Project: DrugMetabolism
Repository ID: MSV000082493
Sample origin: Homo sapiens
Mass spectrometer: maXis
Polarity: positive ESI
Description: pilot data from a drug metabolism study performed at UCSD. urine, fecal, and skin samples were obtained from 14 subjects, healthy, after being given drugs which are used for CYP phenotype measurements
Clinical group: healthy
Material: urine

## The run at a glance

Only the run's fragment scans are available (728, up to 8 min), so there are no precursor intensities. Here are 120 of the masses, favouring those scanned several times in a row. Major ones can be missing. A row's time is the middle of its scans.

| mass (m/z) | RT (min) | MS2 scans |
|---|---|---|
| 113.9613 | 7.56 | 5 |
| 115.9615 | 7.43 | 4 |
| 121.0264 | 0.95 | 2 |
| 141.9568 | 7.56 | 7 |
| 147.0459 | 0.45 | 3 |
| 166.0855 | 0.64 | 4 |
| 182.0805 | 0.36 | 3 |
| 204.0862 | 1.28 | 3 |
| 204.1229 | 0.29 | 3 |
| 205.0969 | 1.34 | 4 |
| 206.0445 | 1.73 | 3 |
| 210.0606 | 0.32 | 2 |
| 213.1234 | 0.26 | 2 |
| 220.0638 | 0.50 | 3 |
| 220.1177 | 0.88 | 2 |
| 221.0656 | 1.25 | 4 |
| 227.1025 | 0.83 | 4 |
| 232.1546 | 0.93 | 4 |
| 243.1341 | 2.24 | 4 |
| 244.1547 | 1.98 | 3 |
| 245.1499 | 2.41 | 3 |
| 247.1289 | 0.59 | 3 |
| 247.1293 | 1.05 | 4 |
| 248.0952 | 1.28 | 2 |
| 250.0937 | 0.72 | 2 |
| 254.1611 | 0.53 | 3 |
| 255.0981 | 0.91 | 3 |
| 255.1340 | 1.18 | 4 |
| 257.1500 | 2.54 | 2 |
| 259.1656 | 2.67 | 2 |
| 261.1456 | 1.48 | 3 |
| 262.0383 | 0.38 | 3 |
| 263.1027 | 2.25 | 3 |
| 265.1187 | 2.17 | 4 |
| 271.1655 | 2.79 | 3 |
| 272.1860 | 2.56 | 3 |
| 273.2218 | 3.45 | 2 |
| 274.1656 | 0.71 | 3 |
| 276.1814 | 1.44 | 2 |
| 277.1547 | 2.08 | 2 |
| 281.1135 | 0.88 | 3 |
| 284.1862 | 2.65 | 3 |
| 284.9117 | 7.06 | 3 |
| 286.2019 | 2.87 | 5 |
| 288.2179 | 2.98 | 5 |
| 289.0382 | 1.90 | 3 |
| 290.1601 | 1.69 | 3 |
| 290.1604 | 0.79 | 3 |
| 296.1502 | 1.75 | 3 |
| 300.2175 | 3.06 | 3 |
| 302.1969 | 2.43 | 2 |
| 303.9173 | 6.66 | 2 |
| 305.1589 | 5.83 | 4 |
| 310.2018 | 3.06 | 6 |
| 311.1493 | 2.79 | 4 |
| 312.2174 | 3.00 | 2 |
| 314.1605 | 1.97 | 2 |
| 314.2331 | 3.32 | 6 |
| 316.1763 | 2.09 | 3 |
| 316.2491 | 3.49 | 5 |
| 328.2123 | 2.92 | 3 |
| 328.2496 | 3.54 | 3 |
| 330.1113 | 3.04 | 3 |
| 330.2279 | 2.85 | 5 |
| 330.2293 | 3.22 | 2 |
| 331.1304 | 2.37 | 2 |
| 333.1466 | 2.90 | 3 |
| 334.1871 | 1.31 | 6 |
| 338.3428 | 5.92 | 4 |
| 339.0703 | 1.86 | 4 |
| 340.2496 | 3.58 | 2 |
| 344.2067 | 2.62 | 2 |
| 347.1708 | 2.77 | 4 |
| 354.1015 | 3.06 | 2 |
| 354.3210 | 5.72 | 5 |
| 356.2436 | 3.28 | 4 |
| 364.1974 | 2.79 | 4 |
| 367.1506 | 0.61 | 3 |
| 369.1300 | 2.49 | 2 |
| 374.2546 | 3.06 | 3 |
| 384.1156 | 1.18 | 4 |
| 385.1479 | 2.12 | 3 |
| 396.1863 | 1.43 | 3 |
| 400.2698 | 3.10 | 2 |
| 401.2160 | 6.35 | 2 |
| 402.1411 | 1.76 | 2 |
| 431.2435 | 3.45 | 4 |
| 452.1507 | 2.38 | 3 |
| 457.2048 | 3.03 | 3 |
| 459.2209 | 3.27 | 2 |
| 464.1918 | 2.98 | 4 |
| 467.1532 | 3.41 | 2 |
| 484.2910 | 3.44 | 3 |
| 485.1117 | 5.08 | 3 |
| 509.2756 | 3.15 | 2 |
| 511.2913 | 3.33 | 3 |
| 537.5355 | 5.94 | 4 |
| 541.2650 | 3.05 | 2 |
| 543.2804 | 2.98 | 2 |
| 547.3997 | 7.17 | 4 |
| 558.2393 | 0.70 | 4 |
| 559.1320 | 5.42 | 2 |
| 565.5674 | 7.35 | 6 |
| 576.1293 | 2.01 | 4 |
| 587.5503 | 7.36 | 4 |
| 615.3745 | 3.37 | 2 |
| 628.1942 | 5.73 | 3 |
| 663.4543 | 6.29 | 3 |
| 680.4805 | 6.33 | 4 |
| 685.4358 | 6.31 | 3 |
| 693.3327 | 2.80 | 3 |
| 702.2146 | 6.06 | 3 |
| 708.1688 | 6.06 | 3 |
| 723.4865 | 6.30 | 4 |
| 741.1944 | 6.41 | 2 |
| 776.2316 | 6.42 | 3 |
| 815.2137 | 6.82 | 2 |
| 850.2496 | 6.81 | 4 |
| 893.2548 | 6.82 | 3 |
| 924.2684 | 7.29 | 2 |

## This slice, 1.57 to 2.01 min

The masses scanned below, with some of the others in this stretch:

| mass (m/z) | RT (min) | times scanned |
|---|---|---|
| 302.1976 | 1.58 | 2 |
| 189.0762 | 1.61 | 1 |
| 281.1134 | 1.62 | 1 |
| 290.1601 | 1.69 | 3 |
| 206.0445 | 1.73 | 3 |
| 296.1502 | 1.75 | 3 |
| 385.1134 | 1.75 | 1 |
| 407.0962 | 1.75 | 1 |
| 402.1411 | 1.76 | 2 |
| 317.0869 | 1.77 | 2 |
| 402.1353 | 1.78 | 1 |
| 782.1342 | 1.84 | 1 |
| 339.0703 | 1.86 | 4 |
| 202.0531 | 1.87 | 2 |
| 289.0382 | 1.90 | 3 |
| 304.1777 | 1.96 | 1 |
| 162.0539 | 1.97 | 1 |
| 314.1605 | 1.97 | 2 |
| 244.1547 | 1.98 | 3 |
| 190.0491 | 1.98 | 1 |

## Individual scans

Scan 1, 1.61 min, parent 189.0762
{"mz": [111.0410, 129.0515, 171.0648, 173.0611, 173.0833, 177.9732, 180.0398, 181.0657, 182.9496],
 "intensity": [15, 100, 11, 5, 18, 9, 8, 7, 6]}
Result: Neutral losses: H2O to 171.0648. Tentative composition C8H13O5+. Some main peaks are unassigned, so the spectrum may be mixed.

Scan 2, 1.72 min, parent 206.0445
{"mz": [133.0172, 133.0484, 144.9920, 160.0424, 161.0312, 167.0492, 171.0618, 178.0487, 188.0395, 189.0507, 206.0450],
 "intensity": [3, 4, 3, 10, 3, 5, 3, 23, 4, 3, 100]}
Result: Neutral losses: CO to 178.0487. C10H8NO4+; most likely C10H7NO4 as [M+H]+. No structure assigned.

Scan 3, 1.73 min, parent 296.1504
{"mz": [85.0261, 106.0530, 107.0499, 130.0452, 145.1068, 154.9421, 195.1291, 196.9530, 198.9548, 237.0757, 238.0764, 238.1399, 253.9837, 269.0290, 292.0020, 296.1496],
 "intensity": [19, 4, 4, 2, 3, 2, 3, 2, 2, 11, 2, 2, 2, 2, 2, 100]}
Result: Neutral losses: C3H9N to 237.0757. C15H22NO5+; most likely C15H21NO5 as [M+H]+. No structure assigned. A better scan would help confirm this.
Ranked candidates for C15H21NO5 [M+H]+: 4-hydroxyphenylacetoylcarnitine, C[N+](C)(C)CC(CC(=O)[O-])OC(=O)Cc1ccc(O)cc1 (0.28); C[N+](C)(C)CC(CC(=O)[O-])OC(=O)Cc1ccccc1O (in silico) (0.03); other (0.69)

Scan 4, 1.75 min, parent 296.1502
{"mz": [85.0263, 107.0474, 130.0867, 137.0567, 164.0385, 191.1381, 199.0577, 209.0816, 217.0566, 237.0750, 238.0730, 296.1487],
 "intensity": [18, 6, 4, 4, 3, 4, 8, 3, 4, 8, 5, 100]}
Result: Neutral losses: C3H9N to 237.0750. C15H22NO5+; most likely C15H21NO5 as [M+H]+. No structure assigned. A better scan would help confirm this.
Ranked candidates for C15H21NO5 [M+H]+: 4-hydroxyphenylacetoylcarnitine, C[N+](C)(C)CC(CC(=O)[O-])OC(=O)Cc1ccc(O)cc1 (0.28); C[N+](C)(C)CC(CC(=O)[O-])OC(=O)Cc1ccccc1O (in silico) (0.03); other (0.69)

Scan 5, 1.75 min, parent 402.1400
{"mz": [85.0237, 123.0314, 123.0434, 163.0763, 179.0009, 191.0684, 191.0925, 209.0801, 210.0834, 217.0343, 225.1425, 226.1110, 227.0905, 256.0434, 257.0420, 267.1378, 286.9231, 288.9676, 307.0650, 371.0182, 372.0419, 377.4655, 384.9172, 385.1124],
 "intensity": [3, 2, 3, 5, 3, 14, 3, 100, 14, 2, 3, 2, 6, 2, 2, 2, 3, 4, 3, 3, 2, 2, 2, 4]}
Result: Peaks explained: 227.0905 C11H15O5+, 209.0801 C11H13O4+, 191.0684 C11H11O3+. C17H24NO10+; most likely C17H20O10 as [M+NH4]+. No structure assigned.

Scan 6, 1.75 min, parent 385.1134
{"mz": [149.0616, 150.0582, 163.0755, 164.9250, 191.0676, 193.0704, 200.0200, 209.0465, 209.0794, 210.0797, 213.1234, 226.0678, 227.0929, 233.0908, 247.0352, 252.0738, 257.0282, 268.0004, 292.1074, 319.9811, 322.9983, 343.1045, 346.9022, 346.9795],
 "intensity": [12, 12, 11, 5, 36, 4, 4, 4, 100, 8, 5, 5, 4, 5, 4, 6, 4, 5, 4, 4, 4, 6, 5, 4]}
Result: Appears at about the same time as scan 5, and the two masses fit one molecule, C17H20O10, as [M+NH4]+ there and [M+H]+ here. The ion is then C17H21O10+.

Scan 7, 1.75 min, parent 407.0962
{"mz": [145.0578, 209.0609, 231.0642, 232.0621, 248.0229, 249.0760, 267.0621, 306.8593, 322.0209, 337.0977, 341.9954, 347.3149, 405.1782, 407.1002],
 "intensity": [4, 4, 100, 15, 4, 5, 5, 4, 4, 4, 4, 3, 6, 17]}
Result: Comes out with scan 5, and together they fit one molecule, C17H20O10, as [M+NH4]+ there and [M+Na]+ here. That would make the ion C17H20NaO10+.

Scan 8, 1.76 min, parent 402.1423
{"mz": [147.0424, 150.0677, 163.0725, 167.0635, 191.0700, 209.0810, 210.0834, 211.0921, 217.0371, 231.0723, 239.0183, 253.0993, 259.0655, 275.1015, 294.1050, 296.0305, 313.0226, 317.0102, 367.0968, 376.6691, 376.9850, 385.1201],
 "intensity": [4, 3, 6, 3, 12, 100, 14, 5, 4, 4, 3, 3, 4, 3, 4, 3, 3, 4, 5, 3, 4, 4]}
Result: C17H24NO10+; most likely C17H20O10 as [M+NH4]+. No structure assigned. A better scan would help confirm this.

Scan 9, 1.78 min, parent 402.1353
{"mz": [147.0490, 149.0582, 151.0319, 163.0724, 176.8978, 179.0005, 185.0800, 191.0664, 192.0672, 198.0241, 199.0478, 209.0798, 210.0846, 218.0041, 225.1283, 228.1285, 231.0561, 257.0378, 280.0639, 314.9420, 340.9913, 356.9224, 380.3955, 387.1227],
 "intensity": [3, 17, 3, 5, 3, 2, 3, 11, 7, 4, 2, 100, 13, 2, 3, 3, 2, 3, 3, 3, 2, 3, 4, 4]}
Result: C17H24NO10+; most likely C17H20O10 as [M+NH4]+. No structure assigned. A better scan would help confirm this.

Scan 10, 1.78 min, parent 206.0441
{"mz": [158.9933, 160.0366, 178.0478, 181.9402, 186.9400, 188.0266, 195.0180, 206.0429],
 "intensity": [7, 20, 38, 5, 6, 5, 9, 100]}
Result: Neutral losses: CO to 178.0478, CH2O2 to 160.0366. Peaks explained: 178.0478 C9H8NO3+, 160.0366 C9H6NO2+. C10H8NO4+; most likely C10H7NO4 as [M+H]+. No structure assigned.
Ranked candidates for C10H7NO4 [M+H]+: xanthurenic acid, O=C(O)c1cc(O)c2cccc(O)c2n1 (0.25); 6-hydroxykynurenic acid, O=C(O)c1cc(=O)c2cc(O)ccc2[nH]1 (0.05); other (0.70)

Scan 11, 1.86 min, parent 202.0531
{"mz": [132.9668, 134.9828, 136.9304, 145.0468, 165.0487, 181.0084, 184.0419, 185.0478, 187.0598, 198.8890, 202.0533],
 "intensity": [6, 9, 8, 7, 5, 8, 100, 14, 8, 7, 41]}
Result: Neutral losses: H2O to 184.0419. C8H12NO3S+; most likely C8H11NO3S as [M+H]+. No structure assigned.

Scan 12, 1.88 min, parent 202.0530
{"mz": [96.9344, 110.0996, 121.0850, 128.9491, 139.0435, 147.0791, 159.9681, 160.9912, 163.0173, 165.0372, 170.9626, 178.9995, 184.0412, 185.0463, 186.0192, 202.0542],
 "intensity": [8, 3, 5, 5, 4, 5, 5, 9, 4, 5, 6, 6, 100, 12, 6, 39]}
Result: Neutral losses: H2O to 184.0412. Assigned product ions: 186.0192 C7H8NO3S+, 184.0412 C8H10NO2S+. Tentative composition C8H12NO3S+.

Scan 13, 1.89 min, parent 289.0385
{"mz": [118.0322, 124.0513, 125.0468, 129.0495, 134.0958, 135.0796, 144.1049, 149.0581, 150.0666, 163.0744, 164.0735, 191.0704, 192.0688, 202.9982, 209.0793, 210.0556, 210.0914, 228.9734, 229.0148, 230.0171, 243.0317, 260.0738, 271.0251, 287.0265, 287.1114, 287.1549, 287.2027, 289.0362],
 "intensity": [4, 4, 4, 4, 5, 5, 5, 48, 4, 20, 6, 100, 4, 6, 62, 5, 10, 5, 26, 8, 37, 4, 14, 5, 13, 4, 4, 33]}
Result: Neutral losses: H2O to 271.0251, CH2O2 to 243.0317, C2H4O2 to 229.0148, SO3 to 209.0793. Fragment formulas: 209.0793 C11H13O4+, 191.0704 C11H11O3+. Tentative composition C11H13O7S+.

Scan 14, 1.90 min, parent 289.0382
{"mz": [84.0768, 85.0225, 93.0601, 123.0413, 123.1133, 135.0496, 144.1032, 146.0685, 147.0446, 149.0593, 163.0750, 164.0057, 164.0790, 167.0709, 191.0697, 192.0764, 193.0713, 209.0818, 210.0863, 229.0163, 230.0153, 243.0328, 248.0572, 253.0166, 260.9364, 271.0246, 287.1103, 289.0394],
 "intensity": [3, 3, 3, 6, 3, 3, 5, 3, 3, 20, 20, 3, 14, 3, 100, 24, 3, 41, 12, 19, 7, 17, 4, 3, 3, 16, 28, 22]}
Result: Neutral losses: H2O to 271.0246, CH2O2 to 243.0328, C2H4O2 to 229.0163, SO3 to 209.0818. Peaks explained: 271.0246 C11H11O6S+, 243.0328 C10H11O5S+, 229.0163 C9H9O5S+, 191.0697 C11H11O3+, 163.0750 C10H11O2+, 149.0593 C9H9O2+. Tentative composition C11H13O7S+.

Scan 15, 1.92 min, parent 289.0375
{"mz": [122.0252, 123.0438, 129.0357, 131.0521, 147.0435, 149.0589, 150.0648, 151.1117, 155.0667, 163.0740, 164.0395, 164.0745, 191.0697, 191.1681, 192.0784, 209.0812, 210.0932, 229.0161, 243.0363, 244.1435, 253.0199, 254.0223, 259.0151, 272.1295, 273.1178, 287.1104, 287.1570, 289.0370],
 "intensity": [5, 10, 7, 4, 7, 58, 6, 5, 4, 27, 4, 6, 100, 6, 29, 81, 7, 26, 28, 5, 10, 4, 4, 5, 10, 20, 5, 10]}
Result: Neutral losses: C2H4O2 to 229.0161, SO3 to 209.0812. Fragments: 229.0161 C9H9O5S+, 209.0812 C11H13O4+, 191.0697 C11H11O3+, 163.0740 C10H11O2+, 149.0589 C9H9O2+, 123.0438 C7H7O2+. Tentative composition C11H13O7S+.

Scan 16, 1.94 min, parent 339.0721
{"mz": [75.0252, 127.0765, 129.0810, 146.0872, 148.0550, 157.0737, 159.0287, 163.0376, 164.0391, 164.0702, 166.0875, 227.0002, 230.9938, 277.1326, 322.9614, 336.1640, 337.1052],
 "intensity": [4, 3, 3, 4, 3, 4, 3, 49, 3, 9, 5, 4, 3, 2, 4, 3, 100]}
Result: Neutral losses: C6H8O6 to 163.0376. Tentative composition C15H15O9+. Some main peaks are unassigned, so the spectrum may be mixed.

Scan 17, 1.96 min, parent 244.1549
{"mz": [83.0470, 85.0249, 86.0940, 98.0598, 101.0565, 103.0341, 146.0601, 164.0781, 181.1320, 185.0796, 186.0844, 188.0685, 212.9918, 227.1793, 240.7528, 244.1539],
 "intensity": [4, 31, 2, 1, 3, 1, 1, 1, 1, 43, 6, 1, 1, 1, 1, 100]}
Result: Fragment formulas: 185.0796 C9H13O4+, 83.0470 C5H7O+. Composition C12H22NO4+; not identified further.

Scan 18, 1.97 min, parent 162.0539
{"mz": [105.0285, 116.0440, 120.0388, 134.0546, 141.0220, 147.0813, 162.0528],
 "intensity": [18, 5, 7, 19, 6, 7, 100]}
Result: Tentative composition C9H8NO2+.

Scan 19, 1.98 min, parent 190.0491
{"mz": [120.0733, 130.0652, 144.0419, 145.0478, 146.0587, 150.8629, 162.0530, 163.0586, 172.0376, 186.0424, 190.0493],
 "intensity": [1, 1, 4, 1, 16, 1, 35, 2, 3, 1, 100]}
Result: Fragment formulas: 162.0530 C9H8NO2+, 146.0587 C9H8NO+. C10H8NO3+; most likely C10H7NO3 as [M+H]+. No structure assigned. Likely class: Quinolines and derivatives.

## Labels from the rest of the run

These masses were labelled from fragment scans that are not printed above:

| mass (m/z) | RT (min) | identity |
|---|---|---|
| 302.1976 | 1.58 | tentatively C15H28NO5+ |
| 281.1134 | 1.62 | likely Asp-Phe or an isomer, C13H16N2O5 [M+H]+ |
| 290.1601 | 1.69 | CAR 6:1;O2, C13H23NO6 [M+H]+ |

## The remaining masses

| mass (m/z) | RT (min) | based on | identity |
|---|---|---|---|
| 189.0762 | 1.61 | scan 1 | tentatively C8H13O5+ (the spectrum may be mixed) |
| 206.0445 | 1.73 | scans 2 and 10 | probably C10H7NO4 [M+H]+ |
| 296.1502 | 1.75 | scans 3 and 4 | probably C15H21NO5 [M+H]+ |
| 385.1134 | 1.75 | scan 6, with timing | probably [M+H]+ of the molecule that gives 402.1411 (C17H20O10) |
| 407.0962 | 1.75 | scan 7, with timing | probably [M+Na]+ of the molecule that gives 402.1411 (C17H20O10) |
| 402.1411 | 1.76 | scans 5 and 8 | probably C17H20O10 [M+NH4]+ |
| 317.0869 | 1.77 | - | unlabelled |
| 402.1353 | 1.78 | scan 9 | probably C17H20O10 [M+NH4]+ |
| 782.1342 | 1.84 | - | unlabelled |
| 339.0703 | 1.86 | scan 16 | tentatively C15H15O9+ (the spectrum may be mixed) |
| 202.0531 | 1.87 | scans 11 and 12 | probably C8H11NO3S [M+H]+ |
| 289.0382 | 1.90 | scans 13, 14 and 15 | tentatively C11H13O7S+ |
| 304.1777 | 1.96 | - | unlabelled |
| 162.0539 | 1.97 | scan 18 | tentatively C9H8NO2+ |
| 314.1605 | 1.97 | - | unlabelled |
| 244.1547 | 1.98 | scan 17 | C12H22NO4+ |
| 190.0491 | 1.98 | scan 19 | probably C10H7NO3 [M+H]+ |

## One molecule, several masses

- At 1.76 min, 3 masses probably come from one molecule, C17H20O10: 402.1411 [M+NH4]+, 385.1134 [M+H]+ and 407.0962 [M+Na]+.